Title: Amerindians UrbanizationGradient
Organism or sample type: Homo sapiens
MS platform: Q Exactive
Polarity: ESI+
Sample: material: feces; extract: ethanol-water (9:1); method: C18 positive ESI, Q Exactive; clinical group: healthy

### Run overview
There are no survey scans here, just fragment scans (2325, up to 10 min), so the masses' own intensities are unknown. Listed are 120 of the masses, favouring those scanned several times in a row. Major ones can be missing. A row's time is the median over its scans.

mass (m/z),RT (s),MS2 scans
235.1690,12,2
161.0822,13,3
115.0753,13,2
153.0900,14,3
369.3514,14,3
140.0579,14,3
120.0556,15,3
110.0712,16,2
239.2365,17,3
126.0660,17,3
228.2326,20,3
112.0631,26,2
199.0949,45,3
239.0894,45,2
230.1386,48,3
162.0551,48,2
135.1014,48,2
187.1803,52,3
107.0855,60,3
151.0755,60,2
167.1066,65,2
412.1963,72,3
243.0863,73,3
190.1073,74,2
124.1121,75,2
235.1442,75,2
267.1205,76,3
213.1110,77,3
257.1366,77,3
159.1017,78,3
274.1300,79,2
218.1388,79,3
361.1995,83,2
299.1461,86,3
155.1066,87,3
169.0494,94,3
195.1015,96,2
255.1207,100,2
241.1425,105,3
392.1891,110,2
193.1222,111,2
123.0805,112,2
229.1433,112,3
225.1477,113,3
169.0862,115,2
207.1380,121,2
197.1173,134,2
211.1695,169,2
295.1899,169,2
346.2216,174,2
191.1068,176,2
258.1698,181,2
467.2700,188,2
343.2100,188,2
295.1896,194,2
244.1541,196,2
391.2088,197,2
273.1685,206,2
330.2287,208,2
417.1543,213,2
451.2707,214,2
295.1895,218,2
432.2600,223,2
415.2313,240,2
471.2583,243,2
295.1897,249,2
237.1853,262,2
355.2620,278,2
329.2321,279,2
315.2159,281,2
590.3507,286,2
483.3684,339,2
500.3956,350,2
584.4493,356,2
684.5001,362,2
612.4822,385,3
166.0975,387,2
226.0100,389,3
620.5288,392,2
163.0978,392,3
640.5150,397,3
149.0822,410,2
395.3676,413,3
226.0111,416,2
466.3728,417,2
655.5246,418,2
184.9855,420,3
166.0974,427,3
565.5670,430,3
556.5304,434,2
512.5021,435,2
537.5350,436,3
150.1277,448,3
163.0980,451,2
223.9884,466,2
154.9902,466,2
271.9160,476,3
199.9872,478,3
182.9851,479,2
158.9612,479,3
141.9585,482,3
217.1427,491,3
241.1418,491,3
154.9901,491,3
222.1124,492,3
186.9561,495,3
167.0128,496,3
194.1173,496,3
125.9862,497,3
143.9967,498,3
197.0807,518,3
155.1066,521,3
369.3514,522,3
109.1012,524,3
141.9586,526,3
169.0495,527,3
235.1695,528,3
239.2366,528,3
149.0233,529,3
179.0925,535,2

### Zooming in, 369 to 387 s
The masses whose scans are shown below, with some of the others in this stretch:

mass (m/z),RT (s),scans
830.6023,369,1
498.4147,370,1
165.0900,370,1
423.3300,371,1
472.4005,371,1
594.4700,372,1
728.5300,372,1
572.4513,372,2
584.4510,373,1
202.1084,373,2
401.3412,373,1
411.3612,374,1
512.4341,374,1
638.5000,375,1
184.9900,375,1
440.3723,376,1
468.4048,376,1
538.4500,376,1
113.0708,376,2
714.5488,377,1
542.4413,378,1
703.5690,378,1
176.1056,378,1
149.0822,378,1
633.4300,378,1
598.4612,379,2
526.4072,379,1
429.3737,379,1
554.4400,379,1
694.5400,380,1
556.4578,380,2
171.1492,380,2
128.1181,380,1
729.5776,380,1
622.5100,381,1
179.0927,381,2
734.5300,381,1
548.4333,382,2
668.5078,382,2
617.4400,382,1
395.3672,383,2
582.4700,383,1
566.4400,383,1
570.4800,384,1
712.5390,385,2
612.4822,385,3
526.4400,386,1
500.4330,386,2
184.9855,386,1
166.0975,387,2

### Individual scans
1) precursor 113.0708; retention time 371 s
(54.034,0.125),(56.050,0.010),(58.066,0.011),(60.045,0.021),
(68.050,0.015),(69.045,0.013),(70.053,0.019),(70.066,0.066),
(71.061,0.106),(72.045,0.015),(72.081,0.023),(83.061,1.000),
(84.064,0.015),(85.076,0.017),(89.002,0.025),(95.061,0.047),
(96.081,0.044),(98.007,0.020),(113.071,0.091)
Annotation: Likely formula C5H8N2O ([M+H]+, ion C5H9N2O+).
Annotated peaks: 54.034 C3H4N+ (loss of C2H5NO); 70.066 C4H8N+ (loss of HNCO); 71.061 C3H7N2+ (loss of C2H2O); 83.061 C4H7N2+ (loss of CH2O); 95.061 C5H7N2+ (loss of H2O); 113.071 precursor

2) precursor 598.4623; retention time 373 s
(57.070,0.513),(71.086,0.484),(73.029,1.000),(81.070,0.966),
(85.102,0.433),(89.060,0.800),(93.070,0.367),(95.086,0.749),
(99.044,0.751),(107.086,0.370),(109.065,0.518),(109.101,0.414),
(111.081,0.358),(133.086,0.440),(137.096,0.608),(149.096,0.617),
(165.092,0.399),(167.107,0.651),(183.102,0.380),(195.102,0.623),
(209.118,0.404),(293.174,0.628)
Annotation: Small ions: 137.096 C9H13O+, 111.081 C7H11O+, 109.101 C8H13+, 107.086 C8H11+, 95.086 C7H11+, 93.070 C7H9+, 89.060 C4H9O2+, 85.102 C6H13+, 81.070 C6H9+, 73.029 C3H5O2+, 71.086 C5H11+, 57.070 C4H9+.

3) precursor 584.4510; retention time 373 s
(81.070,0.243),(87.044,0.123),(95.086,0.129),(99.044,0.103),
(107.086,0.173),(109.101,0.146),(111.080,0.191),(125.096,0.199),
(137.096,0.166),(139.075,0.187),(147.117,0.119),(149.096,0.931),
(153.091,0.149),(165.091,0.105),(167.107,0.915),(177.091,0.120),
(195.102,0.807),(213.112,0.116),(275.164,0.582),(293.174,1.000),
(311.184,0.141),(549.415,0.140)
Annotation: Likely formula C33H58O7 ([M+NH4]+, ion C33H62NO7+).
Annotated peaks: 81.070 C6H9+; 87.044 C4H7O2+; 95.086 C7H11+; 99.044 C5H7O2+; 107.086 C8H11+; 109.101 C8H13+; 111.080 C7H11O+; 137.096 C9H13O+; 139.075 C8H11O2+; 147.117 C11H15+; 153.091 C9H13O2+; 165.091 C10H13O2+; 167.107 C10H15O2+; 177.091 C11H13O2+; 195.102 C11H15O3+; 213.112 C11H17O4+; 275.164 C17H23O3+; 293.174 C17H25O4+; 311.184 C17H27O5+; 549.415 C33H57O6+ (loss of H2O + NH3)

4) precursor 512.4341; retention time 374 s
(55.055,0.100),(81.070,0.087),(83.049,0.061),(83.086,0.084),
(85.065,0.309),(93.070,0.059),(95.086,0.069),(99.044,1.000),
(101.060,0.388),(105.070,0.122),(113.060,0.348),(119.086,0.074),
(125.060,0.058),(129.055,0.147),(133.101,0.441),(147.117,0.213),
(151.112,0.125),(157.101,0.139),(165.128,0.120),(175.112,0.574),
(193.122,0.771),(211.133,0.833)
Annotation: Likely formula C30H54O5 ([M+NH4]+, ion C30H58NO5+).
Annotated peaks: 55.055 C4H7+; 81.070 C6H9+; 83.049 C5H7O+; 83.086 C6H11+; 85.065 C5H9O+; 93.070 C7H9+; 95.086 C7H11+; 99.044 C5H7O2+; 101.060 C5H9O2+; 105.070 C8H9+; 113.060 C6H9O2+; 119.086 C9H11+; 125.060 C7H9O2+; 129.055 C6H9O3+; 147.117 C11H15+; 151.112 C10H15O+; 157.101 C12H13+; 165.128 C11H17O+; 175.112 C12H15O+; 193.122 C12H17O2+; 211.133 C12H19O3+

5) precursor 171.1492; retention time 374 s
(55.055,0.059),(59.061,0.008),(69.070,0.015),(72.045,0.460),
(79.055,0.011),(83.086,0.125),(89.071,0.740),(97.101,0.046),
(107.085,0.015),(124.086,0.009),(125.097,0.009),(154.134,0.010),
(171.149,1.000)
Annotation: Likely formula C9H18N2O ([M+H]+, ion C9H19N2O+).
Annotated peaks: 55.055 C4H7+ (loss of C5H12N2O); 72.045 C3H6NO+ (loss of C6H13N); 83.086 C6H11+ (loss of C3H8N2O); 89.071 C3H9N2O+ (loss of C6H10); 97.101 C7H13+ (loss of C2H6N2O); 171.149 precursor
Chance of each structure for C9H18N2O [M+H]+: 3-Cyclohexyl-1,1-dimethylurea, CN(C)C(=O)NC1CCCCC1 (0.28); none of these (0.72)

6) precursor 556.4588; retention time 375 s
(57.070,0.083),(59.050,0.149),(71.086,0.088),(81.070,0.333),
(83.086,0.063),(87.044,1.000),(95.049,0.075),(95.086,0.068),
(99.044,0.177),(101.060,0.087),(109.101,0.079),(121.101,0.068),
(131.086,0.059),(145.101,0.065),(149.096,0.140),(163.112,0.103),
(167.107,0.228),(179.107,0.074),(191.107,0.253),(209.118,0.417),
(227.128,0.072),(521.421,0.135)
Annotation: Likely formula C32H58O6 ([M+NH4]+, ion C32H62NO6+).
Annotated peaks: 57.070 C4H9+; 59.050 C3H7O+; 71.086 C5H11+; 81.070 C6H9+; 83.086 C6H11+; 87.044 C4H7O2+; 95.049 C6H7O+; 95.086 C7H11+; 99.044 C5H7O2+; 101.060 C5H9O2+; 109.101 C8H13+; 131.086 C10H11+; 145.101 C11H13+; 163.112 C11H15O+; 167.107 C10H15O2+; 179.107 C11H15O2+; 191.107 C12H15O2+; 209.118 C12H17O3+; 227.128 C12H19O4+; 521.421 C32H57O5+ (loss of H2O + NH3)

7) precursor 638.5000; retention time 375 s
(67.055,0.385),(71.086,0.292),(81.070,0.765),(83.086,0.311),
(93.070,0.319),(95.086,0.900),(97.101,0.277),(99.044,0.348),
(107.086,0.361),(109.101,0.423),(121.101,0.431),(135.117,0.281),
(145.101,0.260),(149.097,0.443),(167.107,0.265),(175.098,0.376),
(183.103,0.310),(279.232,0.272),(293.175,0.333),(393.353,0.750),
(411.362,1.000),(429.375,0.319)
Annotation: Tentative composition C37H68NO7+. Another ion of the same compound would help confirm this.
Annotated peaks: 67.055 C5H7+; 71.086 C5H11+; 81.070 C6H9+; 83.086 C6H11+; 93.070 C7H9+; 95.086 C7H11+; 97.101 C7H13+; 99.044 C5H7O2+; 107.086 C8H11+; 109.101 C8H13+; 135.117 C10H15+; 145.101 C11H13+; 167.107 C10H15O2+; 183.103 C10H15O3+; 279.232 C18H31O2+; 293.175 C17H25O4+; 429.375 C29H49O2+

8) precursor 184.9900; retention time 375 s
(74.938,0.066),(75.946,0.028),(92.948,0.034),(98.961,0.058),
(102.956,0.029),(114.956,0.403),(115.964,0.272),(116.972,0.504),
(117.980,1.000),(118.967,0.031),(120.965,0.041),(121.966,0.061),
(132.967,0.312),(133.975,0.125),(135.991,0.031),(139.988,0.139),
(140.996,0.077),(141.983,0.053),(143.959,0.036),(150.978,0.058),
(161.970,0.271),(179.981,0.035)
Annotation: Reads as inorganic or metal-containing ion.

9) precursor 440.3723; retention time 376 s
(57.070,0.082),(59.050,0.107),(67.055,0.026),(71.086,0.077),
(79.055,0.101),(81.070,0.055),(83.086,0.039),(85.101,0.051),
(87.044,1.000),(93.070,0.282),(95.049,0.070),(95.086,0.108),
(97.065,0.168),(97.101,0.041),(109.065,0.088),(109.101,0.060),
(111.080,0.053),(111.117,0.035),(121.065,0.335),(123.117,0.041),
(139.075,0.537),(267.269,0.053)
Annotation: Precursor ion composition C26H50NO4+; no structure assigned.
Annotated peaks: 57.070 C4H9+; 59.050 C3H7O+; 71.086 C5H11+; 79.055 C6H7+; 81.070 C6H9+; 85.101 C6H13+; 87.044 C4H7O2+; 93.070 C7H9+; 95.049 C6H7O+; 95.086 C7H11+; 97.065 C6H9O+; 97.101 C7H13+; 109.065 C7H9O+; 109.101 C8H13+; 111.080 C7H11O+; 121.065 C8H9O+; 123.117 C9H15+; 139.075 C8H11O2+; 267.269 C18H35O+ (loss of C8H15NO3)

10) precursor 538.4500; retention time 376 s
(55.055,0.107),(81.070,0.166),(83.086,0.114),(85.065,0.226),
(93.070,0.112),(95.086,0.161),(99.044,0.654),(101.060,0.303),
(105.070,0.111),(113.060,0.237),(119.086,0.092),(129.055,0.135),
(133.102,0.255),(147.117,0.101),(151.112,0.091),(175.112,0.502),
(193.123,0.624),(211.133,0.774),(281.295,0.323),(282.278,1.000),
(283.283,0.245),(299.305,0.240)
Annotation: Tentative composition C32H60NO5+. A better scan would help confirm this.
Annotated peaks: 55.055 C4H7+; 81.070 C6H9+; 83.086 C6H11+; 85.065 C5H9O+; 93.070 C7H9+; 95.086 C7H11+; 99.044 C5H7O2+; 101.060 C5H9O2+; 105.070 C8H9+; 113.060 C6H9O2+; 119.086 C9H11+; 129.055 C6H9O3+; 147.117 C11H15+; 151.112 C10H15O+; 175.112 C12H15O+; 193.123 C12H17O2+; 211.133 C12H19O3+; 282.278 C18H36NO+

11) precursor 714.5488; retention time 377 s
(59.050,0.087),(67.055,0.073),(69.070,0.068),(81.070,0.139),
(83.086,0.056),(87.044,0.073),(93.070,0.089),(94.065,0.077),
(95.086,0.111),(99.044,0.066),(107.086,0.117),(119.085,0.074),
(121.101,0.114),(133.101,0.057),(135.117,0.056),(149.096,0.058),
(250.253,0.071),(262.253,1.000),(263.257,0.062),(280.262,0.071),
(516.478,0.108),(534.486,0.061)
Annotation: A weak lead: HexCer 34:2;O3, C40H75NO9, [M+H]+.
Annotated peaks: 59.050 C3H7O+; 67.055 C5H7+; 69.070 C5H9+; 81.070 C6H9+; 83.086 C6H11+; 87.044 C4H7O2+; 93.070 C7H9+; 94.065 C6H8N+; 95.086 C7H11+; 99.044 C5H7O2+; 107.086 C8H11+; 119.085 C9H11+; 135.117 C10H15+; 250.253 C17H32N+; 262.253 C18H32N+; 280.262 C18H34NO+; 516.478 C34H62NO2+ (loss of C6H14O7); 534.486 C34H64NO3+ (loss of C6H12O6)

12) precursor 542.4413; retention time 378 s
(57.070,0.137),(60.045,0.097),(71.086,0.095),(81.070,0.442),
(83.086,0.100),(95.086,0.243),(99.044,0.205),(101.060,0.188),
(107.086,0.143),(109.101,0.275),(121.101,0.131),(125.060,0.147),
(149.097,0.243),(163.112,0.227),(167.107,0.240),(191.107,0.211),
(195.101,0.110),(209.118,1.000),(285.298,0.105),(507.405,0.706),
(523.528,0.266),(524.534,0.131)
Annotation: Likely formula C31H56O6 ([M+NH4]+, ion C31H60NO6+). A better scan would help confirm this.
Annotated peaks: 57.070 C4H9+; 71.086 C5H11+; 81.070 C6H9+; 83.086 C6H11+; 95.086 C7H11+; 99.044 C5H7O2+; 101.060 C5H9O2+; 107.086 C8H11+; 109.101 C8H13+; 125.060 C7H9O2+; 163.112 C11H15O+; 167.107 C10H15O2+; 191.107 C12H15O2+; 195.101 C11H15O3+; 209.118 C12H17O3+; 507.405 C31H55O5+ (loss of H2O + NH3)

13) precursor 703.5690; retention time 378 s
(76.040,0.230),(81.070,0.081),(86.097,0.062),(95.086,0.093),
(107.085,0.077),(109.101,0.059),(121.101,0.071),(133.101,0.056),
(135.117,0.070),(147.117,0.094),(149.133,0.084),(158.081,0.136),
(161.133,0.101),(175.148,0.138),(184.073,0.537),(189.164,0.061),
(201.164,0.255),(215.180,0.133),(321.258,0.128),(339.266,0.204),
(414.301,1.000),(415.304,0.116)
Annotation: Small ions: 161.133 C12H17+, 158.081 C7H12NO3+, 149.133 C11H17+, 147.117 C11H15+, 135.117 C10H15+, 109.101 C8H13+, 107.085 C8H11+, 95.086 C7H11+, 86.097 C5H12N+, 81.070 C6H9+, 76.040 C2H6NO2+.

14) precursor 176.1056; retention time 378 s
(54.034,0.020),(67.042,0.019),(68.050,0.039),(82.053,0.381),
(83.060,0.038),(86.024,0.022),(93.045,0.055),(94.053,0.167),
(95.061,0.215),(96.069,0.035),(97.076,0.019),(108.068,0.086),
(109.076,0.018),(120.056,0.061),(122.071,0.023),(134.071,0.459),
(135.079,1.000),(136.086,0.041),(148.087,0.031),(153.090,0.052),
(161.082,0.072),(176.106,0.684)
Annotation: Small ions: 134.071 C7H8N3+.

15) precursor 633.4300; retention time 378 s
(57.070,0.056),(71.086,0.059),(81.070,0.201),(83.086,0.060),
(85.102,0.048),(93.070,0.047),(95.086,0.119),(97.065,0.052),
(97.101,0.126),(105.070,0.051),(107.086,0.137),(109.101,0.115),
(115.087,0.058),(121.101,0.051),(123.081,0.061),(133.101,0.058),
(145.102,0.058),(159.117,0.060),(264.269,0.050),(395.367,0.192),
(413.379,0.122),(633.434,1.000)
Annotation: Small ions: 159.117 C12H15+, 145.102 C11H13+, 115.087 C5H11N2O+, 109.101 C8H13+, 107.086 C8H11+, 105.070 C8H9+, 97.101 C7H13+, 97.065 C6H9O+, 95.086 C7H11+, 93.070 C7H9+, 85.102 C6H13+, 83.086 C6H11+, 81.070 C6H9+, 71.086 C5H11+, 57.070 C4H9+.

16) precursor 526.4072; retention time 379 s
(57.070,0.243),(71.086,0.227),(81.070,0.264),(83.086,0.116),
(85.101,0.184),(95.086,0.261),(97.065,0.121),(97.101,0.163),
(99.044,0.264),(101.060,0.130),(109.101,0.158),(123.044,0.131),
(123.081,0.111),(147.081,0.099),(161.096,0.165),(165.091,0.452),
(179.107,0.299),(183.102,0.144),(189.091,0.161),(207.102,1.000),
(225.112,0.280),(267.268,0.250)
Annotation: Likely formula C30H52O6 ([M+NH4]+, ion C30H56NO6+). A better scan would help confirm this.
Annotated peaks: 57.070 C4H9+; 71.086 C5H11+; 81.070 C6H9+; 83.086 C6H11+; 85.101 C6H13+; 95.086 C7H11+; 97.065 C6H9O+; 97.101 C7H13+; 99.044 C5H7O2+; 101.060 C5H9O2+; 109.101 C8H13+; 123.044 C7H7O2+; 147.081 C10H11O+; 161.096 C11H13O+; 165.091 C10H13O2+; 179.107 C11H15O2+; 183.102 C10H15O3+; 189.091 C12H13O2+; 207.102 C12H15O3+; 225.112 C12H17O4+; 267.268 C18H35O+

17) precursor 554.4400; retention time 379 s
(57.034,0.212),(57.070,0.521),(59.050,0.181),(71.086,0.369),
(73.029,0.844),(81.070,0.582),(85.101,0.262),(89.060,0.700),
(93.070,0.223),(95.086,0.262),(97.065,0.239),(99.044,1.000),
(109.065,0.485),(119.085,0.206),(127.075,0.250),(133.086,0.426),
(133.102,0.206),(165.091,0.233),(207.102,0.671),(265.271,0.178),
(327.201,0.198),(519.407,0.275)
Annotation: Tentative composition C32H60NO6+. Another ion of the same compound would help confirm this.
Annotated peaks: 57.034 C3H5O+; 57.070 C4H9+; 59.050 C3H7O+; 71.086 C5H11+; 73.029 C3H5O2+; 81.070 C6H9+; 85.101 C6H13+; 93.070 C7H9+; 95.086 C7H11+; 97.065 C6H9O+; 99.044 C5H7O2+; 109.065 C7H9O+; 119.085 C9H11+; 127.075 C7H11O2+; 165.091 C10H13O2+; 207.102 C12H15O3+; 519.407 C32H55O5+ (loss of H2O + NH3)

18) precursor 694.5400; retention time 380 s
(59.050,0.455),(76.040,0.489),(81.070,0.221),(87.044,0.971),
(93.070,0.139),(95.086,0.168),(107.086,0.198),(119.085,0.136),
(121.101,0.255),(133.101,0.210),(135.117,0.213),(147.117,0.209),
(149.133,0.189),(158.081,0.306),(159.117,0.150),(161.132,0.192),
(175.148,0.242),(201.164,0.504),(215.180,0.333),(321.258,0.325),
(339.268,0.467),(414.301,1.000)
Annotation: Tentative formulas, best first: C44H72NO5+, score 0.76. Assuming C44H72NO5+: fragment formulas: 414.301 C26H40NO3+, 339.268 C24H35O+, 321.258 C24H33+, 215.180 C16H23+, 201.164 C15H21+, 175.148 C13H19+, 161.132 C12H17+, 159.117 C12H15+, 158.081 C7H12NO3+, 149.133 C11H17+, 147.117 C11H15+, 135.117 C10H15+, 119.085 C9H11+, 107.086 C8H11+, 95.086 C7H11+, 93.070 C7H9+, 87.044 C4H7O2+, 81.070 C6H9+, 59.050 C3H7O+.

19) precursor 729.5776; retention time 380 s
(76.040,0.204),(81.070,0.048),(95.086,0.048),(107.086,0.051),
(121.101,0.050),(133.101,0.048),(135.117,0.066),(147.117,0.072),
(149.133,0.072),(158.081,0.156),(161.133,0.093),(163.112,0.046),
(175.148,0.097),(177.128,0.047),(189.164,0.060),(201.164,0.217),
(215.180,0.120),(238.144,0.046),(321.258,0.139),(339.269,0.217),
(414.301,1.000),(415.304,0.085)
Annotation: Likely formula C44H73NO6 ([M+NH4]+, ion C44H77N2O6+). Likely class: Steroids and steroid derivatives.
Annotated peaks: 76.040 C2H6NO2+; 81.070 C6H9+; 95.086 C7H11+; 107.086 C8H11+; 135.117 C10H15+; 147.117 C11H15+; 149.133 C11H17+; 158.081 C7H12NO3+; 161.133 C12H17+; 163.112 C11H15O+; 175.148 C13H19+; 177.128 C12H17O+; 189.164 C14H21+; 201.164 C15H21+; 215.180 C16H23+; 238.144 C13H20NO3+; 321.258 C24H33+; 339.269 C24H35O+; 414.301 C26H40NO3+
Chance of each structure for C44H73NO6 [M+NH4]+: CCCCCC=CCC=CCCCCCCCC(=O)OC1CCC2(C)C(CCC3C2CC(O)C2(C)C(C(C)CCC(=O)NCC(=O)O)CCC32)C1 (0.21); CCCCCC=CCC=CCCCCCCCC(=O)OC1CCC2(C)C(C1)CC(O)C1C2CCC2(C)C(C(C)CCC(=O)NCC(=O)O)CCC12 (in silico) (0.06); none of these (0.73)

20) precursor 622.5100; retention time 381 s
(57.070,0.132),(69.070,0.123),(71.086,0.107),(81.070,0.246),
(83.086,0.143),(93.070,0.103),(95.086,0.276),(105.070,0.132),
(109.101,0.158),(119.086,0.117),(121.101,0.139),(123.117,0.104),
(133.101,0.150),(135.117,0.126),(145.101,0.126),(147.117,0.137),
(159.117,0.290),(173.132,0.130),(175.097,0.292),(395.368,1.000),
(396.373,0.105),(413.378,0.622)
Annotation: Small ions: 173.132 C13H17+, 159.117 C12H15+, 147.117 C11H15+, 145.101 C11H13+, 135.117 C10H15+, 123.117 C9H15+, 119.086 C9H11+, 109.101 C8H13+, 105.070 C8H9+, 95.086 C7H11+, 93.070 C7H9+, 83.086 C6H11+, 81.070 C6H9+, 71.086 C5H11+, 69.070 C5H9+, 57.070 C4H9+.

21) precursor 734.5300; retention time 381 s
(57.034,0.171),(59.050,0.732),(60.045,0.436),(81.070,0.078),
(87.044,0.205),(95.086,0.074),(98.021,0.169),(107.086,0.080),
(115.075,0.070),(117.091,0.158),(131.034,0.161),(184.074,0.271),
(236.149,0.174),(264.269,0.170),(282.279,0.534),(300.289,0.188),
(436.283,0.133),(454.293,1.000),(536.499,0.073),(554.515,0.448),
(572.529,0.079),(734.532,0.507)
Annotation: Tentative composition C44H73NNaO6+. Another ion of the same compound would help confirm this.
Annotated peaks: 57.034 C3H5O+; 59.050 C3H7O+; 60.045 C2H6NO+; 81.070 C6H9+; 87.044 C4H7O2+; 95.086 C7H11+; 98.021 C2H5NNaO2+; 107.086 C8H11+; 115.075 C6H11O2+; 117.091 C6H13O2+; 131.034 C5H7O4+; 236.149 C10H22NO5+; 264.269 C18H34N+; 282.279 C18H36NO+; 300.289 C18H38NO2+; 454.293 C26H41NNaO4+; 536.499 C32H67NNaO3+ (loss of C12H6O3); 554.515 C34H68NO4+ (loss of C10H5NaO2); 734.532 precursor

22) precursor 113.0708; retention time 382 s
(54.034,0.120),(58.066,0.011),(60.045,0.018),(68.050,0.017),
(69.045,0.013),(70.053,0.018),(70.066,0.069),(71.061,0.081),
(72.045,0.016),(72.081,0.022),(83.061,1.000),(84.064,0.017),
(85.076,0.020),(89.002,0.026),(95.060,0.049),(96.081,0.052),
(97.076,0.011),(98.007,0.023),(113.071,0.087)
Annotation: Likely formula C5H8N2O ([M+H]+, ion C5H9N2O+).
Annotated peaks: 54.034 C3H4N+ (loss of C2H5NO); 70.066 C4H8N+ (loss of HNCO); 71.061 C3H7N2+ (loss of C2H2O); 83.061 C4H7N2+ (loss of CH2O); 95.060 C5H7N2+ (loss of H2O); 113.071 precursor

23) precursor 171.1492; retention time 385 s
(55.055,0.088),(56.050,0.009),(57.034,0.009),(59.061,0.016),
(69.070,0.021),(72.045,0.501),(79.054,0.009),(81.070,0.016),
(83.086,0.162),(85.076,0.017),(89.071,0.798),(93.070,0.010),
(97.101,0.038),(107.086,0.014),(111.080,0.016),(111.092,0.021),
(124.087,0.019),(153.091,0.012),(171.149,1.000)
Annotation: Likely formula C9H18N2O ([M+H]+, ion C9H19N2O+).
Annotated peaks: 55.055 C4H7+ (loss of C5H12N2O); 72.045 C3H6NO+ (loss of C6H13N); 83.086 C6H11+ (loss of C3H8N2O); 89.071 C3H9N2O+ (loss of C6H10); 97.101 C7H13+ (loss of C2H6N2O); 171.149 precursor
Chance of each structure for C9H18N2O [M+H]+: 3-Cyclohexyl-1,1-dimethylurea, CN(C)C(=O)NC1CCCCC1 (0.28); none of these (0.72)

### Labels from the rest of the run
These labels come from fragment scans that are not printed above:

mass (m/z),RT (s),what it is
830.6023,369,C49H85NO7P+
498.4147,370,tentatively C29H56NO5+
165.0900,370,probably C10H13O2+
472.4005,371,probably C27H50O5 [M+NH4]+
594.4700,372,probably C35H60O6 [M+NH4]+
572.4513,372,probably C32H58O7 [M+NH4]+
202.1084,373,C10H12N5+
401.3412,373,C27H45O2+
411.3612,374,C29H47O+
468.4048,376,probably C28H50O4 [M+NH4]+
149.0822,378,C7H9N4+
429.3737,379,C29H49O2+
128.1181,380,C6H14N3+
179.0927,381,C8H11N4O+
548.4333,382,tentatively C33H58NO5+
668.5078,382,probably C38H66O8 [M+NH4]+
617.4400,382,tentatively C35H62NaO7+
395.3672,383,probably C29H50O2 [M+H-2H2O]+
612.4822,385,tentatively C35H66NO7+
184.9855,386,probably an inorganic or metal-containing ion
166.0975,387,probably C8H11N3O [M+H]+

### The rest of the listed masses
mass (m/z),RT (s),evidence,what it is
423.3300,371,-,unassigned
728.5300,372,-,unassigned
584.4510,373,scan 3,probably C33H58O7 [M+NH4]+
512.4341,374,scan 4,probably C30H54O5 [M+NH4]+
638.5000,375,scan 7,tentatively C37H68NO7+
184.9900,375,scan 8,probably an inorganic or metal-containing ion
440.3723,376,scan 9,C26H50NO4+
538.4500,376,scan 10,tentatively C32H60NO5+
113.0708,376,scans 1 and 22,probably C5H8N2O [M+H]+
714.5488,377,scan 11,"tentatively HexCer 34:2;O3, C40H75NO9 [M+H]+"
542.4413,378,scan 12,probably C31H56O6 [M+NH4]+
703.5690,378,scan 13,unassigned
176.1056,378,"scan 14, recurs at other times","unassigned (perhaps background, or a peak's tail)"
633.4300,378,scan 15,unassigned
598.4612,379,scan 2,unassigned
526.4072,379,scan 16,probably C30H52O6 [M+NH4]+
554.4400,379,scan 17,tentatively C32H60NO6+
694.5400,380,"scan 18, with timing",probably [M+H-H2O]+ of the molecule that gives 729.5776 (C44H73NO6)
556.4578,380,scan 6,probably C32H58O6 [M+NH4]+
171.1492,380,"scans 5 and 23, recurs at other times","probably C9H18N2O [M+H]+ (perhaps background, or a peak's tail)"
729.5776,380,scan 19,probably C44H73NO6 [M+NH4]+
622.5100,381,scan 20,unassigned
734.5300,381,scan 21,tentatively C44H73NNaO6+
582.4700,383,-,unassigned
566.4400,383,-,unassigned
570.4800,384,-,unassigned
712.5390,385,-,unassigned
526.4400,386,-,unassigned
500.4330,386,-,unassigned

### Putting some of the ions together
- At 380 s, 2 masses probably come from one molecule, C44H73NO6: 729.5776 [M+NH4]+ and 694.5400 [M+H-H2O]+.